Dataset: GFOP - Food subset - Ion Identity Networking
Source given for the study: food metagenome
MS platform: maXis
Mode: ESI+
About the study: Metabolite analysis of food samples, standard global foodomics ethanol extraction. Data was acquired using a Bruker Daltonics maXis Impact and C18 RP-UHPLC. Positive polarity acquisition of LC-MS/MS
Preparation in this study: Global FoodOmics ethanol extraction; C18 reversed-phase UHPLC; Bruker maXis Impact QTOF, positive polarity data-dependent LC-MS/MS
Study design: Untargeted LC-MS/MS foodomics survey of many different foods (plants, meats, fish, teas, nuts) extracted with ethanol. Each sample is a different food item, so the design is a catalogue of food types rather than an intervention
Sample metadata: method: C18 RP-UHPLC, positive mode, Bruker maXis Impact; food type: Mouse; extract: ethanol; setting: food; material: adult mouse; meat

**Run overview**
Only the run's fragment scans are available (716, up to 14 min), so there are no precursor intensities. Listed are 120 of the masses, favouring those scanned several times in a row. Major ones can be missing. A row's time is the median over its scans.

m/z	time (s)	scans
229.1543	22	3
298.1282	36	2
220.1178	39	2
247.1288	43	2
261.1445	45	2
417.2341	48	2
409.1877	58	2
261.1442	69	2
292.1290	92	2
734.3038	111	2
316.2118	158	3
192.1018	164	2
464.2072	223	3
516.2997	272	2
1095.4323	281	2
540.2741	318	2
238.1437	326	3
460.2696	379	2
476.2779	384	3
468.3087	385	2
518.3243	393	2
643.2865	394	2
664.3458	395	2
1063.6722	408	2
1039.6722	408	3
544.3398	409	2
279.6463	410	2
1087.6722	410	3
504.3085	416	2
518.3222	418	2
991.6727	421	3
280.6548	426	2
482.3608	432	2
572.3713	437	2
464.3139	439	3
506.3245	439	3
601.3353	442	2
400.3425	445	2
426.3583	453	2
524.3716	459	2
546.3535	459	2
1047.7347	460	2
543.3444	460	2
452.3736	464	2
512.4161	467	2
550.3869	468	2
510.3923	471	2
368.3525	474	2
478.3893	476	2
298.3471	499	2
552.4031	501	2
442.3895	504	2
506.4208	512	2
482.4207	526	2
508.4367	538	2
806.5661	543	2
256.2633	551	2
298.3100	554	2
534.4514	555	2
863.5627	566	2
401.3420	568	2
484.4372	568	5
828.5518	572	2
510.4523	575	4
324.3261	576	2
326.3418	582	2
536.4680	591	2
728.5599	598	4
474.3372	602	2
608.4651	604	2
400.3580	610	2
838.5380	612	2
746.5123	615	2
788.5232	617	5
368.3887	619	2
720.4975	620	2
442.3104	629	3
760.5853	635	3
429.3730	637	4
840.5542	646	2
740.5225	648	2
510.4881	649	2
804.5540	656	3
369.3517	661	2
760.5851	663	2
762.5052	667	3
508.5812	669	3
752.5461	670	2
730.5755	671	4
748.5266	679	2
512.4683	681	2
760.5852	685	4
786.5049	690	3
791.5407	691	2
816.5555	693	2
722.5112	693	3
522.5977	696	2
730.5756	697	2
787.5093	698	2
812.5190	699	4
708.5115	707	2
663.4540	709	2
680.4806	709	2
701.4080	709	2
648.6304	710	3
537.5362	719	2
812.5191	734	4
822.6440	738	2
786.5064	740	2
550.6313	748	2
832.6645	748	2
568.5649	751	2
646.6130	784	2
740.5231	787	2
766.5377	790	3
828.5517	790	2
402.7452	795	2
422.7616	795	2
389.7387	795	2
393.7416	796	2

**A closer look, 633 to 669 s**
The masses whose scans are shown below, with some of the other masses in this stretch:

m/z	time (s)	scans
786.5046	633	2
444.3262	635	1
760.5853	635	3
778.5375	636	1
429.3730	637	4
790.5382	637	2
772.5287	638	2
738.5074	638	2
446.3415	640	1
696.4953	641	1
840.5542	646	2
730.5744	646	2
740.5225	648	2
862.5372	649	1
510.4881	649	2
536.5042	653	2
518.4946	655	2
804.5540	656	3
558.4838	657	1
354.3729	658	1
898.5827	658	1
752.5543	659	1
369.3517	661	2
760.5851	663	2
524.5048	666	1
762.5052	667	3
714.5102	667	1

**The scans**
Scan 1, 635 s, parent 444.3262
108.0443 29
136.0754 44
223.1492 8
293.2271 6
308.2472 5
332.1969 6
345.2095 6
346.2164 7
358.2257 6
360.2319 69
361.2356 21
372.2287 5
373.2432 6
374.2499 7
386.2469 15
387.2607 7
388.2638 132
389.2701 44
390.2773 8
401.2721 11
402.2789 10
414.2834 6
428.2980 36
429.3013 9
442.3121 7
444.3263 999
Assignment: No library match. Formula: undetermined. Mass differences fit C4H8 to 388.2638. Small ions: 108.0443 C6H6NO+.

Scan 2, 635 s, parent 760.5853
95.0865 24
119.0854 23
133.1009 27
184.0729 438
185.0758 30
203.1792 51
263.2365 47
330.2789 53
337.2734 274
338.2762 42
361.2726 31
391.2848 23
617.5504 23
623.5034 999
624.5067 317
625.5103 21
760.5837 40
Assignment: Best ion formula, uncertain: C42H83NO8P+. (p = 0.69). Likely class: Glycerophospholipids.
Assigned peaks:
  184.0729: C5H15NO4P+
  203.1792: C15H23+
  263.2365: C18H31O+
  330.2789: C22H36NO+
  337.2734: C21H37O3+
  760.5837: C42H83NO8P+ (precursor)

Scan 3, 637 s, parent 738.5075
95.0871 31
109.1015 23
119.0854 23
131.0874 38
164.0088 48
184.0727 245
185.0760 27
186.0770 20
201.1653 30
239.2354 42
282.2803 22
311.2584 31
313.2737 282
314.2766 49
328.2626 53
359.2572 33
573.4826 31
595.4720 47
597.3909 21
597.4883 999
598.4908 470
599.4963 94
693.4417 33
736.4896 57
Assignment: Ion formula C41H73NO8P+; adduct and structure open. (p = 1.00). Likely class: Glycerophospholipids.
Assigned peaks:
  184.0727: C5H15NO4P+
  313.2737: C19H37O3+
  597.4883: C39H65O4+

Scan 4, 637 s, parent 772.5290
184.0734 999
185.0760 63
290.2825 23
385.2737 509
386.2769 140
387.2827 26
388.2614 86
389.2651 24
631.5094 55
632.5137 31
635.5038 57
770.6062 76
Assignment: Ion formula C45H75NO7P+; adduct and structure open. (p = 0.97). Likely class: Glycerophospholipids.
Assigned peaks:
  184.0734: C5H15NO4P+
  385.2737: C25H37O3+
  388.2614: C20H39NO4P+
  631.5094: C43H67O3+

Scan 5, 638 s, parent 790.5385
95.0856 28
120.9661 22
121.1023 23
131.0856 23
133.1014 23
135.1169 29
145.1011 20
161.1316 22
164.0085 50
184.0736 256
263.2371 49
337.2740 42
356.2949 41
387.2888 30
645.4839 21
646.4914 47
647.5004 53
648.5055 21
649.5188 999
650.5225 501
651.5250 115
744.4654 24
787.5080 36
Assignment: Ion formula C45H77NO8P+; adduct and structure open. (p = 1.00). Likely class: Glycerophospholipids.
Assigned peaks:
  184.0736: C5H15NO4P+
  263.2371: C18H31O+
  337.2740: C21H37O3+
  356.2949: C24H38NO+
  647.5004: C36H72O7P+
  649.5188: C43H69O4+

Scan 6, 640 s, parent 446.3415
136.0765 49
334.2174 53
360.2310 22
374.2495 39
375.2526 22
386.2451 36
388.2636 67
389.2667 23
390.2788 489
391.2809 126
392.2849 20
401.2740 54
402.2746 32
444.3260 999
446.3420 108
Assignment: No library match. Tentative formulas, best first: C31H44NO+ 0.76. Assuming C31H44NO+: assigned ions: 390.2788 C27H36NO+, 388.2636 C27H34NO+, 334.2174 C23H28NO+, 136.0765 C8H10NO+. Mass differences fit C4H8 to 390.2788.

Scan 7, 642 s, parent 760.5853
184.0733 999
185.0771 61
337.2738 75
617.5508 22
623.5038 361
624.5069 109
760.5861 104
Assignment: [M+H]+ of PC 34:1, C42H82NO8P (rule-based lipid annotation). Only the total of carbons and double bonds is known.
Assigned peaks:
  184.0733: C5H15NO4P+
  337.2738: C21H37O3+
  760.5861: C42H83NO8P+ (precursor)

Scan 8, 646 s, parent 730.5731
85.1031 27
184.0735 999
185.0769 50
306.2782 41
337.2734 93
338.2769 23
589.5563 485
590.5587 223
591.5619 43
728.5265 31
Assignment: Ion formula C41H81NO7P+; adduct and structure open. (p = 0.99). Likely class: Glycerophospholipids.
Assigned peaks:
  184.0735: C5H15NO4P+
  337.2734: C21H37O3+
  589.5563: C39H73O3+

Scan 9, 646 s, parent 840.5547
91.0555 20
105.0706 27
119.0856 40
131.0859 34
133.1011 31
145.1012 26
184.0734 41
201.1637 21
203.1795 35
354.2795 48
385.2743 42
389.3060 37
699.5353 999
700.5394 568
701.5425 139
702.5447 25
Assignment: [M+H]+ of PE 44:10, C49H78NO8P (rule-based lipid annotation). Sum composition; the individual chains are not resolved.
Assigned peaks:
  119.0856: C9H11+
  354.2795: C24H36NO+
  385.2743: C25H37O3+
  699.5353: C47H71O4+

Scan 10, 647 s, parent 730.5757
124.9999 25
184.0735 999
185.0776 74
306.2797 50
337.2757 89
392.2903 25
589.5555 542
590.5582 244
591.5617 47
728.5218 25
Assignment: Ion formula C41H81NO7P+; adduct and structure open. (p = 0.99). Likely class: Glycerophospholipids.
Assigned peaks:
  184.0735: C5H15NO4P+
  306.2797: C20H36NO+
  589.5555: C39H73O3+

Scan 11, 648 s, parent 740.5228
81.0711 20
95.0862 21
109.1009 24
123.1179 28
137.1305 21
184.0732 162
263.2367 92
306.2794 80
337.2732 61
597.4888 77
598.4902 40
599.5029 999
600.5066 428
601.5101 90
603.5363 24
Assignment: Ion formula C41H75NO8P+; adduct and structure open. (p = 1.00). Likely class: Glycerophospholipids.
Assigned peaks:
  184.0732: C5H15NO4P+
  263.2367: C18H31O+
  306.2794: C20H36NO+
  337.2732: C21H37O3+
  597.4888: C39H65O4+
  599.5029: C39H67O4+

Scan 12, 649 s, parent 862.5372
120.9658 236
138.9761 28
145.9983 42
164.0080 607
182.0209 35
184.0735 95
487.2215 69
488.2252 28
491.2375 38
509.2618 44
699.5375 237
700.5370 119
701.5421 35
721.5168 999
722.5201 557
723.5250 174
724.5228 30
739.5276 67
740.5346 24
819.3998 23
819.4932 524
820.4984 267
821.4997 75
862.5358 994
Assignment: Appears at about the same time as scan 9, and the two masses fit one molecule, C49H78NO8P, as [M+H]+ there and [M+Na]+ here. That would make the ion C49H78NNaO8P+.
Assigned peaks:
  145.9983: C2H6NNaO3P+
  164.0080: C2H8NNaO4P+
  487.2215: C25H37NaO6P+
  699.5375: C47H71O4+
  721.5168: C47H70NaO4+
  819.4932: C47H73NaO8P+ (loss of C2H5N)
  862.5358: C49H78NNaO8P+ (precursor)

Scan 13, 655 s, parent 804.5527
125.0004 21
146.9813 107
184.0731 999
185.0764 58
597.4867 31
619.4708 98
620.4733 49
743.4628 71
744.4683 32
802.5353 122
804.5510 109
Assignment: Likely the lipid PC 38:7 (C46H78NO8P, [M+H]+). (p = 0.90).
Assigned peaks:
  184.0731: C5H15NO4P+
  804.5510: C46H79NO8P+ (precursor)

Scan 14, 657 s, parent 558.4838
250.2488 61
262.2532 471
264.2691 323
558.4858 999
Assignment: A weak lead: Cer 34:2;O2, C34H65NO3, [M+Na]+. Another ion of the same compound would help confirm this. (p = 0.51).
Assigned peaks:
  262.2532: C18H32N+
  264.2691: C18H34N+
  558.4858: C34H65NNaO3+ (precursor)

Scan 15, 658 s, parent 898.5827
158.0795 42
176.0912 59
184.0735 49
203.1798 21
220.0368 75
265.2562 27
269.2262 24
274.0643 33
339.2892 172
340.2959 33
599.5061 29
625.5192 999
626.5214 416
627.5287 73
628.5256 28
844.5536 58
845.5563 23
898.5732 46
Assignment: Best ion formula, uncertain: C48H85NO12P+. (p = 0.60).
Assigned peaks:
  176.0912: C7H14NO4+
  184.0735: C5H15NO4P+
  220.0368: C7H11NO5P+
  339.2892: C21H39O3+
  898.5732: C48H85NO12P+ (precursor)

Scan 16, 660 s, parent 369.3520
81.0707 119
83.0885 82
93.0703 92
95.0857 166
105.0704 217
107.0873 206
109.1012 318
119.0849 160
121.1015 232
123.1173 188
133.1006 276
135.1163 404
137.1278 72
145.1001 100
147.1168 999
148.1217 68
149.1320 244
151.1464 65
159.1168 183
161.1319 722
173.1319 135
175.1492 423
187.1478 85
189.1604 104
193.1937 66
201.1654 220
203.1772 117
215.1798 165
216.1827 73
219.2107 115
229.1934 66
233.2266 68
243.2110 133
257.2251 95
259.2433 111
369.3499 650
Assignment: C27H45+; most likely C27H48O2 as [M+H-2H2O]+. No structure assigned. (p = 0.84). Likely class: Steroids and steroid derivatives.
Assigned peaks:
  81.0707: C6H9+
  93.0703: C7H9+
  95.0857: C7H11+
  105.0704: C8H9+
  109.1012: C8H13+
  119.0849: C9H11+
  121.1015: C9H13+
  123.1173: C9H15+
  133.1006: C10H13+
  135.1163: C10H15+
  147.1168: C11H15+
  149.1320: C11H17+
  159.1168: C12H15+
  161.1319: C12H17+
  173.1319: C13H17+
  175.1492: C13H19+
  187.1478: C14H19+
  215.1798: C16H23+
  219.2107: C16H27+
  233.2266: C17H29+
  243.2110: C18H27+
  259.2433: C19H31+
  369.3499: C27H45+ (precursor)
Possible structures for C27H48O2 [M+H-2H2O]+ (probability):
  5-beta-cholestan-3-beta,6-beta-diol, CC(C)CCCC(C)C1CCC2C3CC(O)C4CC(O)CCC4(C)C3CCC12C, p=0.13
  CC(C)CCCC(C)C1CCC2C3CCC4CC(O)CC(O)C4(C)C3CCC12C, p=0.06
  5beta-cholestane-3alpha,7alpha-diol, CC(C)CCCC(C)C1CCC2C3C(O)CC4CC(O)CCC4(C)C3CCC12C, p=0.05
  5alpha-Hydroxycholesterol, CC(C)CCCC(C)C1CCC2C3CCC4(O)CC(O)CCC4(C)C3CCC12C, p=0.05
  not listed, p=0.71

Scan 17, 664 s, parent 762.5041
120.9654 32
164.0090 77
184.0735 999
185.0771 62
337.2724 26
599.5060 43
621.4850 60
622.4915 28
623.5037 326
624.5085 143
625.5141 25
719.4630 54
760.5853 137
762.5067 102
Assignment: Best ion formula, uncertain: C41H74NNaO8P+. (p = 0.64). Likely class: Glycerophospholipids.
Assigned peaks:
  164.0090: C2H8NNaO4P+
  599.5060: C39H67O4+
  621.4850: C39H66NaO4+
  719.4630: C39H69NaO8P+ (loss of C2H5N)
  762.5067: C41H74NNaO8P+ (precursor)

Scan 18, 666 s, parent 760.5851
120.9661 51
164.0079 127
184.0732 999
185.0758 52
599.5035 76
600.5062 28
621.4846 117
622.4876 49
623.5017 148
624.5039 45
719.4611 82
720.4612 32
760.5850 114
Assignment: Lipid: PC 34:1 (C42H82NO8P, [M+H]+).
Assigned peaks:
  184.0732: C5H15NO4P+
  599.5035: C39H67O4+
  621.4846: C34H70O7P+
  623.5017: C34H72O7P+
  760.5850: C42H83NO8P+ (precursor)

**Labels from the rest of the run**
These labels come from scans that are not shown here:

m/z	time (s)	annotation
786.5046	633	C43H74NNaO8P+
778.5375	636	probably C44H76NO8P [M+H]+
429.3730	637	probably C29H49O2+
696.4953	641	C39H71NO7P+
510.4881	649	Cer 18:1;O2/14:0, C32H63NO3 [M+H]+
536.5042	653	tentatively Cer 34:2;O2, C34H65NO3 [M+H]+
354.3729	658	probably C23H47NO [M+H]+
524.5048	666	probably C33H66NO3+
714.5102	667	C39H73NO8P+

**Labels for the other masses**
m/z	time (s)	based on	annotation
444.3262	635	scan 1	unknown
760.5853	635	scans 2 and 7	PC 34:1, C42H82NO8P [M+H]+
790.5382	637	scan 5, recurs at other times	C45H77NO8P+ (perhaps background, or a peak's tail)
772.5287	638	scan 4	C45H75NO7P+
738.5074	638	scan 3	C41H73NO8P+
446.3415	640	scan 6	unknown
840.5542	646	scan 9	PE 44:10, C49H78NO8P [M+H]+
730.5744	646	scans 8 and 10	C41H81NO7P+
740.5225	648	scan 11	C41H75NO8P+
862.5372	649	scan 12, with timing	probably [M+Na]+ of the molecule that gives 840.5542 (PE 44:10)
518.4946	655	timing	probably [M+H-H2O]+ of the molecule that gives 536.5042 (tentatively Cer 34:2;O2)
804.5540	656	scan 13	likely PC 38:7, C46H78NO8P [M+H]+
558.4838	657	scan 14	tentatively Cer 34:2;O2, C34H65NO3 [M+Na]+
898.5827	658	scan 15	tentatively C48H85NO12P+
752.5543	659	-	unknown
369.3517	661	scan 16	probably C27H48O2 [M+H-2H2O]+
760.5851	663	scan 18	PC 34:1, C42H82NO8P [M+H]+
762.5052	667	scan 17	tentatively C41H74NNaO8P+

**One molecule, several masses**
- At 646 s, 2 masses probably come from one molecule, PE 44:10 (C49H78NO8P): 840.5542 [M+H]+ and 862.5372 [M+Na]+.
- At 653 s, 2 masses probably come from one molecule, tentatively Cer 34:2;O2 (C34H65NO3): 536.5042 [M+H]+ and 518.4946 [M+H-H2O]+.